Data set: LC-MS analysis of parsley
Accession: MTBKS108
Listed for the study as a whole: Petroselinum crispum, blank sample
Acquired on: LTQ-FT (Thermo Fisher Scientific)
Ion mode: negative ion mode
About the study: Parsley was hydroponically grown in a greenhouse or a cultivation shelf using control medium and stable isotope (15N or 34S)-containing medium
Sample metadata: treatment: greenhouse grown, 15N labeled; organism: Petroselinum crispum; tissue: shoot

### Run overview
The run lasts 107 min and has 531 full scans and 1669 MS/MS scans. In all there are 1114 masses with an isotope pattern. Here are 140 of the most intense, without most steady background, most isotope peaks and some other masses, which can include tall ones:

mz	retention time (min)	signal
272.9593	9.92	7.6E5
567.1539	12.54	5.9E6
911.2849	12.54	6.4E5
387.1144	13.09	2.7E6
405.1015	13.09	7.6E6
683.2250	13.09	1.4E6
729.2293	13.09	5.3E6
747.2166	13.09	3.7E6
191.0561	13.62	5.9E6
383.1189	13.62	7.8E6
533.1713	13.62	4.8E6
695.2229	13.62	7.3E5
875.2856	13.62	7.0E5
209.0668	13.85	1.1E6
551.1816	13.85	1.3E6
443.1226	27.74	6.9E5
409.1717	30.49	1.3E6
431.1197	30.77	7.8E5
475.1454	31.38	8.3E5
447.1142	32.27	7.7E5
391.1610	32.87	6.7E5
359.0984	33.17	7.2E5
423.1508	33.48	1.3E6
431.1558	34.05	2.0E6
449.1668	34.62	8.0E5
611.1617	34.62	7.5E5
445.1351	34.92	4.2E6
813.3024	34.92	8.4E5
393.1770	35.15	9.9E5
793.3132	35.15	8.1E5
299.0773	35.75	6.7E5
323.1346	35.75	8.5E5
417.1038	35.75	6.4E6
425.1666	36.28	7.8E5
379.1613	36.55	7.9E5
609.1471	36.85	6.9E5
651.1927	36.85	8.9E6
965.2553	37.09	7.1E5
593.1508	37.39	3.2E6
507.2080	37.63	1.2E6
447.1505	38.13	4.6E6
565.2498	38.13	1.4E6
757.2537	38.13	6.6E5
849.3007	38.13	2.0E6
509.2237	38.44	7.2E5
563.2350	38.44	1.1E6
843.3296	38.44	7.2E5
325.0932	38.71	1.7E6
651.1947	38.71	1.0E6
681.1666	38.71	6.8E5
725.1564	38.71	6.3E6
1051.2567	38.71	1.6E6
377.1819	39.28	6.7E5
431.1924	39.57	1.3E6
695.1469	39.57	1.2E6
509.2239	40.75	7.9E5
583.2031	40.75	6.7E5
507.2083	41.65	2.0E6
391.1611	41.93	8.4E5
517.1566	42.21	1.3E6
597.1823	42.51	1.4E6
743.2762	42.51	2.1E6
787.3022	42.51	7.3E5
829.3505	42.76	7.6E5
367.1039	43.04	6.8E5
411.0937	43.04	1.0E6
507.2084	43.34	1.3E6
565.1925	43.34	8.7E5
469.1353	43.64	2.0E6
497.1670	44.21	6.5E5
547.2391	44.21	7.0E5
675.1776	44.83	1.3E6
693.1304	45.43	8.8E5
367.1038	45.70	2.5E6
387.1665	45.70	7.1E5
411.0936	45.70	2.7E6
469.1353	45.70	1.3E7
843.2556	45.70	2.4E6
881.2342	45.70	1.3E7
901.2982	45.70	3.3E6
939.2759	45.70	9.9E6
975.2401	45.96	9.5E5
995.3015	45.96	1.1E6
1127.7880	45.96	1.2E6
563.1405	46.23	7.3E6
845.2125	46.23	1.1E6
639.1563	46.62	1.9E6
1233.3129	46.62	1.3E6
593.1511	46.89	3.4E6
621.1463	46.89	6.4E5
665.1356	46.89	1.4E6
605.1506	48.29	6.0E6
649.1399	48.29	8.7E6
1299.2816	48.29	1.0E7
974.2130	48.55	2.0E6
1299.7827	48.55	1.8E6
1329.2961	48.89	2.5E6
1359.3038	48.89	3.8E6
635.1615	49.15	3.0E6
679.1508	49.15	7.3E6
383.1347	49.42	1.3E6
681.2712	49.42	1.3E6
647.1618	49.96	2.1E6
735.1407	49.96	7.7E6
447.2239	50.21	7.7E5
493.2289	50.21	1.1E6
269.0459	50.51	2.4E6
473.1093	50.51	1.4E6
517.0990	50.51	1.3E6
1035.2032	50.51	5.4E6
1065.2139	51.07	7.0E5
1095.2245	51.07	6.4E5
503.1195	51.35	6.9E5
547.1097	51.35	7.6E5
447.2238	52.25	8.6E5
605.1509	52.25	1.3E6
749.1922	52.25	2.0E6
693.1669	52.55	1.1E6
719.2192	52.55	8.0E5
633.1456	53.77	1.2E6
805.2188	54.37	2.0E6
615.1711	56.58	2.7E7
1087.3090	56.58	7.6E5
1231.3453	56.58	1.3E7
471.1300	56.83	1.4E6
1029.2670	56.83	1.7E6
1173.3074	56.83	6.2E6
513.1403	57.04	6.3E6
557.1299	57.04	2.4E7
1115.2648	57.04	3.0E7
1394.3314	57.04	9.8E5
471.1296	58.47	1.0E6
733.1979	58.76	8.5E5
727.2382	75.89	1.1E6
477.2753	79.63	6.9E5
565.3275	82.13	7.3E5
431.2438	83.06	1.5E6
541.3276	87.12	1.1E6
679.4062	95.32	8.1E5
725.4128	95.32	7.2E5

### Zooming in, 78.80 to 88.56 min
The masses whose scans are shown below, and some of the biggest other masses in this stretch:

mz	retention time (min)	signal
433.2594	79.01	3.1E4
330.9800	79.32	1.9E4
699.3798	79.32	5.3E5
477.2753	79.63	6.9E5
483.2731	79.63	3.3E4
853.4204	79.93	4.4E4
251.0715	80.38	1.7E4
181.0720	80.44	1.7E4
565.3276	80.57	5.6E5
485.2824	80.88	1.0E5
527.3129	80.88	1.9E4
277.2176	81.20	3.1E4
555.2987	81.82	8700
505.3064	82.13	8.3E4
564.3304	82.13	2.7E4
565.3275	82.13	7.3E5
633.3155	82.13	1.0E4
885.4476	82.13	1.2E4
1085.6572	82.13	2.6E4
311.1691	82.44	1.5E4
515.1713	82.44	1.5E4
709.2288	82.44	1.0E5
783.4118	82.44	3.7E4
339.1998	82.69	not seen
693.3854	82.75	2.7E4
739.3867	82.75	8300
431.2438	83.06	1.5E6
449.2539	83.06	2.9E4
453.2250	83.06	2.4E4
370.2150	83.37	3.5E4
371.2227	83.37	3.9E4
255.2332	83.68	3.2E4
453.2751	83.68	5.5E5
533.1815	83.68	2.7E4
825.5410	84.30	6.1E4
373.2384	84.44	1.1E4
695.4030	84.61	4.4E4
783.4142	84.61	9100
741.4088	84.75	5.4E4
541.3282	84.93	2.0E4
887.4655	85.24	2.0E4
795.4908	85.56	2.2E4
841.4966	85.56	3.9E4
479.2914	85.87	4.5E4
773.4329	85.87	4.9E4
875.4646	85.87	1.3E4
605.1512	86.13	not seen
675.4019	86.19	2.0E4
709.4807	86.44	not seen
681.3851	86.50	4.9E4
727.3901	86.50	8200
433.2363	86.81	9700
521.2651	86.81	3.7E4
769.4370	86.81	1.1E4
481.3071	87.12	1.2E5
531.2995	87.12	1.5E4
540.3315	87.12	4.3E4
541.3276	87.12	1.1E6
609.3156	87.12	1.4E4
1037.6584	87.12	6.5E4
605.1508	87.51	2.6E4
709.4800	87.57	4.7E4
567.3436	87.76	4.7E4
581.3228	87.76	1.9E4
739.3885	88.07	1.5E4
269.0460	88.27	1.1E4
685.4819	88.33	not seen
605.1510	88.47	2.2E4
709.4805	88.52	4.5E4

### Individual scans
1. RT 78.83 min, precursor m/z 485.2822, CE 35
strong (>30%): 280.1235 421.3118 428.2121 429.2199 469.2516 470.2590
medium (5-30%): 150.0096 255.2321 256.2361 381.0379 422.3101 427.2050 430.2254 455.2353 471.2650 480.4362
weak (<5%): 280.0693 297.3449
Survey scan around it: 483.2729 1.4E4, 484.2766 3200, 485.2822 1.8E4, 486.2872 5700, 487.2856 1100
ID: Ion formula probably C29H42O4P-.
Peak formulas, by exact mass: 280.1235 C15H21O3P-•; 427.2050 C25H32O4P- (C4H10 lost); 428.2121 C25H33O4P-•; 429.2199 C25H34O4P- (C4H8 lost); 455.2353 C27H36O4P- (C2H6 lost); 469.2516 C28H38O4P- (CH4 lost); 470.2590 C28H39O4P-•
Chance of each structure for C29H43O4P [M-H]-: CC(C)(C)c1cc2c(c(C(C)(C)C)c1)OP(=O)(O)Oc1c(cc(C(C)(C)C)cc1C(C)(C)C)C2, p=0.17; CC(C)(C)c1cc(C(c2cc(C(C)(C)C)c(O)c(C(C)(C)C)c2)=[P+]([O-])O)cc(C(C)(C)C)c1O (in silico), p=0.04; CC(C)(C)c1cc(C(C)(C)C)c2cc1Cc1cc(c(C(C)(C)C)cc1C(C)(C)C)OP(=O)(O)O2, p=0.04; CC(C)(C)c1c2ccc(c1C(C)(C)C)OP(=O)(O)Oc1ccc(c(C(C)(C)C)c1C(C)(C)C)C2, p=0.03; something else, p=0.72

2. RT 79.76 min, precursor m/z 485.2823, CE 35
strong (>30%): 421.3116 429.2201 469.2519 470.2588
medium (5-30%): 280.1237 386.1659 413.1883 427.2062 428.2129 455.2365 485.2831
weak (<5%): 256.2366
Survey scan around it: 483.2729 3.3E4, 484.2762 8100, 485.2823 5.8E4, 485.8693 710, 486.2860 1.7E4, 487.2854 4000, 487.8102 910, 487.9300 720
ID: Ranked ion formulas (unconfirmed): C29H42O4P- 0.42. Losses from the precursor: C4H8 to 429.2201.

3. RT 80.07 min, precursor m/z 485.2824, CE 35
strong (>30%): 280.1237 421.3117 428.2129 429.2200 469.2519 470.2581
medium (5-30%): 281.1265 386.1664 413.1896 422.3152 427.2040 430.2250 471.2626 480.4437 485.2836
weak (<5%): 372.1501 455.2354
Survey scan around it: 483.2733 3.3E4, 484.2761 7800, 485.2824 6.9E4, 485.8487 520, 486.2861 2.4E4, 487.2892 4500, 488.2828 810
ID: Ion formula probably C29H42O4P-.
Peak formulas, by exact mass: 280.1237 C15H21O3P-•; 413.1896 C24H30O4P- (C5H12 lost); 427.2040 C25H32O4P- (C4H10 lost); 428.2129 C25H33O4P-•; 429.2200 C25H34O4P- (C4H8 lost); 455.2354 C27H36O4P- (C2H6 lost); 469.2519 C28H38O4P- (CH4 lost); 470.2581 C28H39O4P-•; 485.2836 precursor
Chance of each structure for C29H43O4P [M-H]-: CC(C)(C)c1cc2c(c(C(C)(C)C)c1)OP(=O)(O)Oc1c(cc(C(C)(C)C)cc1C(C)(C)C)C2, p=0.17; CC(C)(C)c1cc(C(c2cc(C(C)(C)C)c(O)c(C(C)(C)C)c2)=[P+]([O-])O)cc(C(C)(C)C)c1O (in silico), p=0.04; CC(C)(C)c1cc(C(C)(C)C)c2cc1Cc1cc(c(C(C)(C)C)cc1C(C)(C)C)OP(=O)(O)O2, p=0.04; CC(C)(C)c1c2ccc(c1C(C)(C)C)OP(=O)(O)Oc1ccc(c(C(C)(C)C)c1C(C)(C)C)C2, p=0.03; something else, p=0.72

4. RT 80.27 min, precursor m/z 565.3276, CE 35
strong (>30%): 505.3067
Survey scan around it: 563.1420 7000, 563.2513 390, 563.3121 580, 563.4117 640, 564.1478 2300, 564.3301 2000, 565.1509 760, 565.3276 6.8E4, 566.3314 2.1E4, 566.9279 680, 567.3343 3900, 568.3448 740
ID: Ion formula probably C33H45N2O6-.
Peak formulas, by exact mass: 505.3067 C31H41N2O4- (C2H4O2 lost)

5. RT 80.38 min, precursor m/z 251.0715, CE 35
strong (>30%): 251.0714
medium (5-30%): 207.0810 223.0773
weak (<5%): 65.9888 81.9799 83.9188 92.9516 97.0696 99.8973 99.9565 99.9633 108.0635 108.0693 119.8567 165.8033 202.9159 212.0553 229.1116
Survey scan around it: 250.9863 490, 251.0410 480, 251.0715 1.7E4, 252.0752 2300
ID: Ion formula probably C16H11O3-.

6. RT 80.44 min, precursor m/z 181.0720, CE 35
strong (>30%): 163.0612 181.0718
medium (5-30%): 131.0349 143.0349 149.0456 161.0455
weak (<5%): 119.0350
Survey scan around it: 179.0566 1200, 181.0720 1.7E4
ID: [M-H]- of C6H14O6; probably Mannitol, OCC(O)C(O)C(O)C(O)CO or a near isomer. Class: Organooxygen compounds.
Peak formulas, by exact mass: 119.0350 C4H7O4- (C2H6O2 lost); 131.0349 C5H7O4-; 149.0456 C5H9O5- (CH4O lost); 163.0612 C6H11O5- (H2O lost); 181.0718 precursor

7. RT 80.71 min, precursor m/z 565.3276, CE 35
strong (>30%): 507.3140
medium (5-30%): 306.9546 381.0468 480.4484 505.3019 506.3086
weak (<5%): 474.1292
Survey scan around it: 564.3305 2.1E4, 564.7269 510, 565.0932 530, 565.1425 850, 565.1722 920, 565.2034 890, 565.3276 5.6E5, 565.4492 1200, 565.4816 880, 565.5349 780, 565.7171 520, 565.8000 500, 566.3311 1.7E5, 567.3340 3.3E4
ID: Ranked ion formulas (unconfirmed): C33H45N2O6- 0.15.

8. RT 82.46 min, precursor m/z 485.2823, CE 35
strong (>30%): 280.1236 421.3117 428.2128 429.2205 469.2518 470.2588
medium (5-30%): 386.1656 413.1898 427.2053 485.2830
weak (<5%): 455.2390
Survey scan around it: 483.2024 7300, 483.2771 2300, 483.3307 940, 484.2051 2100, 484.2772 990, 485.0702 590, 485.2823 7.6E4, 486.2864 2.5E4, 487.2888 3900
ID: Ion formula probably C29H42O4P-.
Peak formulas, by exact mass: 280.1236 C15H21O3P-•; 413.1898 C24H30O4P- (C5H12 lost); 427.2053 C25H32O4P- (C4H10 lost); 428.2128 C25H33O4P-•; 429.2205 C25H34O4P- (C4H8 lost); 469.2518 C28H38O4P- (CH4 lost); 470.2588 C28H39O4P-•; 485.2830 precursor
Chance of each structure for C29H43O4P [M-H]-: CC(C)(C)c1cc2c(c(C(C)(C)C)c1)OP(=O)(O)Oc1c(cc(C(C)(C)C)cc1C(C)(C)C)C2, p=0.17; CC(C)(C)c1cc(C(c2cc(C(C)(C)C)c(O)c(C(C)(C)C)c2)=[P+]([O-])O)cc(C(C)(C)C)c1O (in silico), p=0.04; CC(C)(C)c1cc(C(C)(C)C)c2cc1Cc1cc(c(C(C)(C)C)cc1C(C)(C)C)OP(=O)(O)O2, p=0.04; CC(C)(C)c1c2ccc(c1C(C)(C)C)OP(=O)(O)Oc1ccc(c(C(C)(C)C)c1C(C)(C)C)C2, p=0.03; something else, p=0.72

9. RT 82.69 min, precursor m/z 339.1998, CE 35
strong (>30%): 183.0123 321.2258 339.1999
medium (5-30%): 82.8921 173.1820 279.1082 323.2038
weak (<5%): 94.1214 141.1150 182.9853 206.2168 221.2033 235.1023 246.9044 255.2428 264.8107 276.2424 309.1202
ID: Ion formula probably C19H31O3S-. This scan alone may not settle the call.

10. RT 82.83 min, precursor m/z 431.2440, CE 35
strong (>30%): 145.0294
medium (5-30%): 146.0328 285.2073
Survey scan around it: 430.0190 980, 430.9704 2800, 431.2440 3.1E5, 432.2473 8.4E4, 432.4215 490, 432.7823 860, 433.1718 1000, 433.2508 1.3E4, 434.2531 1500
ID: C25H35O6-; most likely C25H36O6 as [M-H]-. No structure assigned.
Peak formulas, by exact mass: 145.0294 C9H5O2-; 285.2073 C16H29O4- (C9H6O2 lost)

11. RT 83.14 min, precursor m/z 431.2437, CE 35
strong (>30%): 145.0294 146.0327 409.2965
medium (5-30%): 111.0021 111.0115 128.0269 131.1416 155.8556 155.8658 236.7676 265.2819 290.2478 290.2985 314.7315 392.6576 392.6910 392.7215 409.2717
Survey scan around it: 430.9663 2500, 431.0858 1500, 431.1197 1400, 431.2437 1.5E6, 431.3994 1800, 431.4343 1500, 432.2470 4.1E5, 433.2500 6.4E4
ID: Ion formula probably C25H35O6-. Another ion of the same compound would help confirm this. Some main peaks are unassigned, so the spectrum may be mixed.

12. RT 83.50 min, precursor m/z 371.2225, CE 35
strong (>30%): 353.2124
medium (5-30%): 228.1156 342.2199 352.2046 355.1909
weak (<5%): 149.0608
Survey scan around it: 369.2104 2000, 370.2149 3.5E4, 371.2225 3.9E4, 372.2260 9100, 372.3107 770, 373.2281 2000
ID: Composition C23H31O4-; not identified further.
Peak formulas, by exact mass: 149.0608 C9H9O2-; 228.1156 C15H16O2-•; 352.2046 C23H28O3-•; 353.2124 C23H29O3- (H2O lost); 355.1909 C22H27O4- (CH4 lost)

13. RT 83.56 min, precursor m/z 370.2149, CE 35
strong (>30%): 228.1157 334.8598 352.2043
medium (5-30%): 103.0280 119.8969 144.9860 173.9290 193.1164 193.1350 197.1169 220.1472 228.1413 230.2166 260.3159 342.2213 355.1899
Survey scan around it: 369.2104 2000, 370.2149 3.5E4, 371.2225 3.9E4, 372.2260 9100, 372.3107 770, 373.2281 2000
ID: Losses from the precursor: H2O to 352.2043, CO to 342.2213.

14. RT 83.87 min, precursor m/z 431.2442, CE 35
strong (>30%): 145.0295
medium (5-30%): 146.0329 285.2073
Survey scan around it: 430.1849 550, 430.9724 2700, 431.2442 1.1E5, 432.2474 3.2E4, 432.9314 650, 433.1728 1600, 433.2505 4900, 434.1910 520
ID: C25H35O6-; most likely C25H36O6 as [M-H]-. No structure assigned.
Peak formulas, by exact mass: 145.0295 C9H5O2-; 285.2073 C16H29O4- (C9H6O2 lost)

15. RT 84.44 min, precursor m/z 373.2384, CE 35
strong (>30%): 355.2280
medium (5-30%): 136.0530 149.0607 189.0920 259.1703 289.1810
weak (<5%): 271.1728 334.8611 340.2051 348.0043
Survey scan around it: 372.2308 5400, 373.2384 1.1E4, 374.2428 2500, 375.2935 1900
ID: Composition C23H33O4-; not identified further.
Peak formulas, by exact mass: 136.0530 C8H8O2-•; 149.0607 C9H9O2-; 189.0920 C12H13O2- (C11H20O2 lost); 259.1703 C17H23O2- (C6H10O2 lost); 289.1810 C18H25O3- (C5H8O lost); 355.2280 C23H31O3- (H2O lost)

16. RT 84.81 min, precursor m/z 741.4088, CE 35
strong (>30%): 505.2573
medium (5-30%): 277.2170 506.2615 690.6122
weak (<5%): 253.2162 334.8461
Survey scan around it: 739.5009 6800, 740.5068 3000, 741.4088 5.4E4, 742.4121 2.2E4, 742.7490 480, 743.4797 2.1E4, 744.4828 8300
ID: Ranked ion formulas (unconfirmed): C37H62N2O11P- 0.09.

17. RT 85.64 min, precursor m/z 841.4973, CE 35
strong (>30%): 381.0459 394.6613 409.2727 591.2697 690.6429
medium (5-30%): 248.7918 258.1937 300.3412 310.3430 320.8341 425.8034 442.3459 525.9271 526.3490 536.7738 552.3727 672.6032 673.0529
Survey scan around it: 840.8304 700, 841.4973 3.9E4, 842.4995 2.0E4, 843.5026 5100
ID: Ion formula probably C44H73O15-. Another ion of the same compound would help confirm this. Some main peaks are unassigned, so the spectrum may be mixed.

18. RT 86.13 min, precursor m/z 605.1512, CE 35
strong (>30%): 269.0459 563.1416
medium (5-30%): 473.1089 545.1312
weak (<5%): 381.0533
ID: Composition C28H29O15-; not identified further.
Peak formulas, by exact mass: 269.0459 C15H9O5-; 473.1089 C23H21O11- (C5H8O4 lost); 545.1312 C26H25O13- (C2H4O2 lost); 563.1416 C26H27O14- (C2H2O lost)

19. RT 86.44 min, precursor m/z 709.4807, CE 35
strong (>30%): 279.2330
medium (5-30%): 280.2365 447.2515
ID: C40H70O8P-; most likely C40H71O8P as [M-H]-. No structure assigned. Class: Glycerophospholipids.
Peak formulas, by exact mass: 279.2330 C18H31O2-; 447.2515 C22H40O7P-
Chance of each structure for C40H71O8P [M-H]-: CCC=CCC=CCC=CCCCCCCCC(=O)OC(COC(=O)CCCCCCCC=CCCCCCCCC)COP(=O)(O)OC, p=0.25; CCC=CCC=CCC=CCCCCCCCCCC(=O)OC(COC(=O)CCCCCCCC=CCCCCCC)COP(=O)(O)OC, p=0.07; CCCCC=CCC=CCCCCCCCC(=O)OCC(COP(=O)(O)OCC)OC(=O)CCCCCCCC=CCC=CCCCCC, p=0.06; CCCC=CCC=CCCCCCCCC(=O)OCC(COP(=O)(O)OCCC)OC(=O)CCCCCCCC=CCC=CCCCCC, p=0.04; something else, p=0.58

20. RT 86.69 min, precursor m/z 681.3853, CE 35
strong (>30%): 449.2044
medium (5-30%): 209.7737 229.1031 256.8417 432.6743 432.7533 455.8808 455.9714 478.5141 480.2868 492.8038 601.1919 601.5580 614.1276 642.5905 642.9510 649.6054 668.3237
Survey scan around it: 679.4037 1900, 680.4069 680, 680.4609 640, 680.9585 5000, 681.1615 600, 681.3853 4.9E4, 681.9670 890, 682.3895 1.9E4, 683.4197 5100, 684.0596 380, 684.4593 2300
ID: Ranked ion formulas (unconfirmed): C36H57O12- 0.17.

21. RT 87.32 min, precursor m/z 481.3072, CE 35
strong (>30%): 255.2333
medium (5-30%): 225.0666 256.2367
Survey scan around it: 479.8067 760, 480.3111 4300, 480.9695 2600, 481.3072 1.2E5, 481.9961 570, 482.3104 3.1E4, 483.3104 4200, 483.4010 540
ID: Ranked ion formulas (unconfirmed): C29H41N2O4- 0.72. Top candidate: [M-H]- of C29H42N2O4. Under C29H41N2O4-: assigned ions: 255.2333 C16H31O2-, 225.0666 C13H9N2O2-.

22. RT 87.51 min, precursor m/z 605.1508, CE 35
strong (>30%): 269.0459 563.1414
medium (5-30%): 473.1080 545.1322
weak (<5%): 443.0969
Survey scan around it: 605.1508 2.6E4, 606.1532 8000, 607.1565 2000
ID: Composition C28H29O15-; not identified further.
Peak formulas, by exact mass: 269.0459 C15H9O5-; 443.0969 C22H19O10- (C6H10O5 lost); 473.1080 C23H21O11- (C5H8O4 lost); 545.1322 C26H25O13- (C2H4O2 lost); 563.1414 C26H27O14- (C2H2O lost)

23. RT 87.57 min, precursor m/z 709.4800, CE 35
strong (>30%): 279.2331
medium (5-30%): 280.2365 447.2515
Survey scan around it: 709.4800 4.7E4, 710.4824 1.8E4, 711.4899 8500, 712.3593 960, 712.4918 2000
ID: C40H70O8P-; most likely C40H71O8P as [M-H]-. No structure assigned. Class: Glycerophospholipids.
Peak formulas, by exact mass: 279.2331 C18H31O2-; 447.2515 C22H40O7P-
Chance of each structure for C40H71O8P [M-H]-: CCC=CCC=CCC=CCCCCCCCC(=O)OC(COC(=O)CCCCCCCC=CCCCCCCCC)COP(=O)(O)OC, p=0.25; CCC=CCC=CCC=CCCCCCCCCCC(=O)OC(COC(=O)CCCCCCCC=CCCCCCC)COP(=O)(O)OC, p=0.07; CCCCC=CCC=CCCCCCCCC(=O)OCC(COP(=O)(O)OCC)OC(=O)CCCCCCCC=CCC=CCCCCC, p=0.06; CCCC=CCC=CCCCCCCCC(=O)OCC(COP(=O)(O)OCCC)OC(=O)CCCCCCCC=CCC=CCCCCC, p=0.04; something else, p=0.58

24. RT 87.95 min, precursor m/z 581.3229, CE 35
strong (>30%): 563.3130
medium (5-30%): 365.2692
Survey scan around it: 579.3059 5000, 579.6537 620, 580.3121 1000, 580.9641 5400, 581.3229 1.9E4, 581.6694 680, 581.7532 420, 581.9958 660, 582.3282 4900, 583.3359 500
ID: Ranked ion formulas (unconfirmed): C33H45N2O7- 0.79. Top candidate: [M-H]- of C33H46N2O7. Under C33H45N2O7-: fragment formulas: 563.3130 C33H43N2O6-, 365.2692 C22H37O4-. Losses from the precursor: H2O to 563.3130.

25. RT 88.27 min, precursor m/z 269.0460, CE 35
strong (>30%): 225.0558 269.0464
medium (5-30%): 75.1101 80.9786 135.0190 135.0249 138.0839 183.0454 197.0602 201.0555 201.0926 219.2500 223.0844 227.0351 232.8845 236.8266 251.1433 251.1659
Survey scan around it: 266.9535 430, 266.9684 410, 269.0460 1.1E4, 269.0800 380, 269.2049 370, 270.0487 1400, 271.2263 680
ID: Composition C15H9O5-; not identified further.
Peak formulas, by exact mass: 183.0454 C12H7O2- (C3H2O3 lost); 197.0602 C13H9O2- (C2O3 lost); 225.0558 C14H9O3- (CO2 lost); 227.0351 C13H7O4- (C2H2O lost); 269.0464 precursor
Chance of each structure for C15H10O5 [M-H]-: 3,5,7-trihydroxy-2-(4-hydroxyphenyl)inden-1-one, O=C1C(c2ccc(O)cc2)=C(O)c2cc(O)cc(O)c21, p=0.06; 2'-Hydroxydaidzein, O=c1c(-c2ccc(O)cc2O)coc2cc(O)ccc12, p=0.04; something else, p=0.90

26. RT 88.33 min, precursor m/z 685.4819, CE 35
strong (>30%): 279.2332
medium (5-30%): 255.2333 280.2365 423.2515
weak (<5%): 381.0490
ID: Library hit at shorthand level: *OCC(COP(=O)(O)OC)O* with * = 2 chains, 34:2 in total | C38H71O8P | [M-H]-.
Peak formulas, by exact mass: 255.2333 C16H31O2-; 279.2332 C18H31O2-; 423.2515 C20H40O7P-

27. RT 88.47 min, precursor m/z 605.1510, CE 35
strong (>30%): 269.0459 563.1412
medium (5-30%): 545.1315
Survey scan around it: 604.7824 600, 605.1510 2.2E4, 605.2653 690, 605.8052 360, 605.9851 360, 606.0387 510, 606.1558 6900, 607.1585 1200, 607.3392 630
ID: Composition C28H29O15-; not identified further.
Peak formulas, by exact mass: 269.0459 C15H9O5-; 545.1315 C26H25O13- (C2H4O2 lost); 563.1412 C26H27O14- (C2H2O lost)

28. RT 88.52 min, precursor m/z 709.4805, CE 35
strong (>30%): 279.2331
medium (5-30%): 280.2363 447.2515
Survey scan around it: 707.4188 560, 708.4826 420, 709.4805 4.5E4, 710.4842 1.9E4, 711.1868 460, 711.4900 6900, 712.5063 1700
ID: C40H70O8P-; most likely C40H71O8P as [M-H]-. No structure assigned. Class: Glycerophospholipids.
Peak formulas, by exact mass: 279.2331 C18H31O2-; 447.2515 C22H40O7P-
Chance of each structure for C40H71O8P [M-H]-: CCC=CCC=CCC=CCCCCCCCC(=O)OC(COC(=O)CCCCCCCC=CCCCCCCCC)COP(=O)(O)OC, p=0.25; CCC=CCC=CCC=CCCCCCCCCCC(=O)OC(COC(=O)CCCCCCCC=CCCCCCC)COP(=O)(O)OC, p=0.07; CCCCC=CCC=CCCCCCCCC(=O)OCC(COP(=O)(O)OCC)OC(=O)CCCCCCCC=CCC=CCCCCC, p=0.06; CCCC=CCC=CCCCCCCCC(=O)OCC(COP(=O)(O)OCCC)OC(=O)CCCCCCCC=CCC=CCCCCC, p=0.04; something else, p=0.58

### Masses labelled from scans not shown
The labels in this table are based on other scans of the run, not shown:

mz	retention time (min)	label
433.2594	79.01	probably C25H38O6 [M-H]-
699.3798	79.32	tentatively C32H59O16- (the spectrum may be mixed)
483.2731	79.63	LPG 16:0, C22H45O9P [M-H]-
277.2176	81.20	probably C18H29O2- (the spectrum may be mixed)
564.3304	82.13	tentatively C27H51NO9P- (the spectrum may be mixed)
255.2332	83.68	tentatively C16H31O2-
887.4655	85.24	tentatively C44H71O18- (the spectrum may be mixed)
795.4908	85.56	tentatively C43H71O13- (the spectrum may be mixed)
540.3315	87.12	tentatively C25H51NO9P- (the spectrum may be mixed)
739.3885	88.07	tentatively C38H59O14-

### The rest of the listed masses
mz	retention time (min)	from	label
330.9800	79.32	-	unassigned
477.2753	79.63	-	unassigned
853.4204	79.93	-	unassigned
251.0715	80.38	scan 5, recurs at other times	tentatively C16H11O3- (perhaps background, or a peak's tail)
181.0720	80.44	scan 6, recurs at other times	likely Mannitol or an isomer, C6H14O6 [M-H]- (perhaps background, or a peak's tail)
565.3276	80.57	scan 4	tentatively C33H45N2O6-
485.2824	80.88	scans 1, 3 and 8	tentatively C29H42O4P-
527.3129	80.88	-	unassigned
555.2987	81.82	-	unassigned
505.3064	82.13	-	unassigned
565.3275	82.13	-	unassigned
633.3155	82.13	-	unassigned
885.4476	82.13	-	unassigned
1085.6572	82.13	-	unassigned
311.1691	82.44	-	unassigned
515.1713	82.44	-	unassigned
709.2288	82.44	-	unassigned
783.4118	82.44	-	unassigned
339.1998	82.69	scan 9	tentatively C19H31O3S- (not in the survey scan, so doubtful)
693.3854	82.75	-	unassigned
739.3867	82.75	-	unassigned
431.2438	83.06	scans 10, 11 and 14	probably C25H36O6 [M-H]-
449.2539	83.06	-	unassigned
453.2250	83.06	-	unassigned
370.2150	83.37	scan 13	unassigned
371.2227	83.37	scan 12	C23H31O4-
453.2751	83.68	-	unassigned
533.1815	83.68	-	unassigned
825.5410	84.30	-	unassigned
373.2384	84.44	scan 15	C23H33O4-
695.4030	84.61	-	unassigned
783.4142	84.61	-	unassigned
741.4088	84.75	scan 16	unassigned
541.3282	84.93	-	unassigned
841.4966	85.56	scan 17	tentatively C44H73O15- (the spectrum may be mixed)
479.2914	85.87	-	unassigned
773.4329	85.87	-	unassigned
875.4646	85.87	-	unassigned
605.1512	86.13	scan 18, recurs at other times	C28H29O15- (not in the survey scan, so doubtful) (perhaps background, or a peak's tail)
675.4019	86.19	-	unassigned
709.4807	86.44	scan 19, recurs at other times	probably C40H71O8P [M-H]- (not in the survey scan, so doubtful) (perhaps background, or a peak's tail)
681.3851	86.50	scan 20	unassigned
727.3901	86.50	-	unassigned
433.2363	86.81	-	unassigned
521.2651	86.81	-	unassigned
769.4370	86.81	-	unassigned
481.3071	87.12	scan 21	unassigned
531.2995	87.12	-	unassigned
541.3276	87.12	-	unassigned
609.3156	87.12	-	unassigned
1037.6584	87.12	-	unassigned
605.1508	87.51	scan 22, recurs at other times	C28H29O15- (perhaps background, or a peak's tail)
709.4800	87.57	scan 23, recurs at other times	probably C40H71O8P [M-H]- (perhaps background, or a peak's tail)
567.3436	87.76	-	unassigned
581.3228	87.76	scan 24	unassigned
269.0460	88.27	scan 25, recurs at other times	C15H9O5- (perhaps background, or a peak's tail)
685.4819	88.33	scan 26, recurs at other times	probably C38H71O8P [M-H]- (not in the survey scan, so doubtful) (perhaps background, or a peak's tail)
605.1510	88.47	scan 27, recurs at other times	C28H29O15- (perhaps background, or a peak's tail)
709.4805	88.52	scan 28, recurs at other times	probably C40H71O8P [M-H]- (perhaps background, or a peak's tail)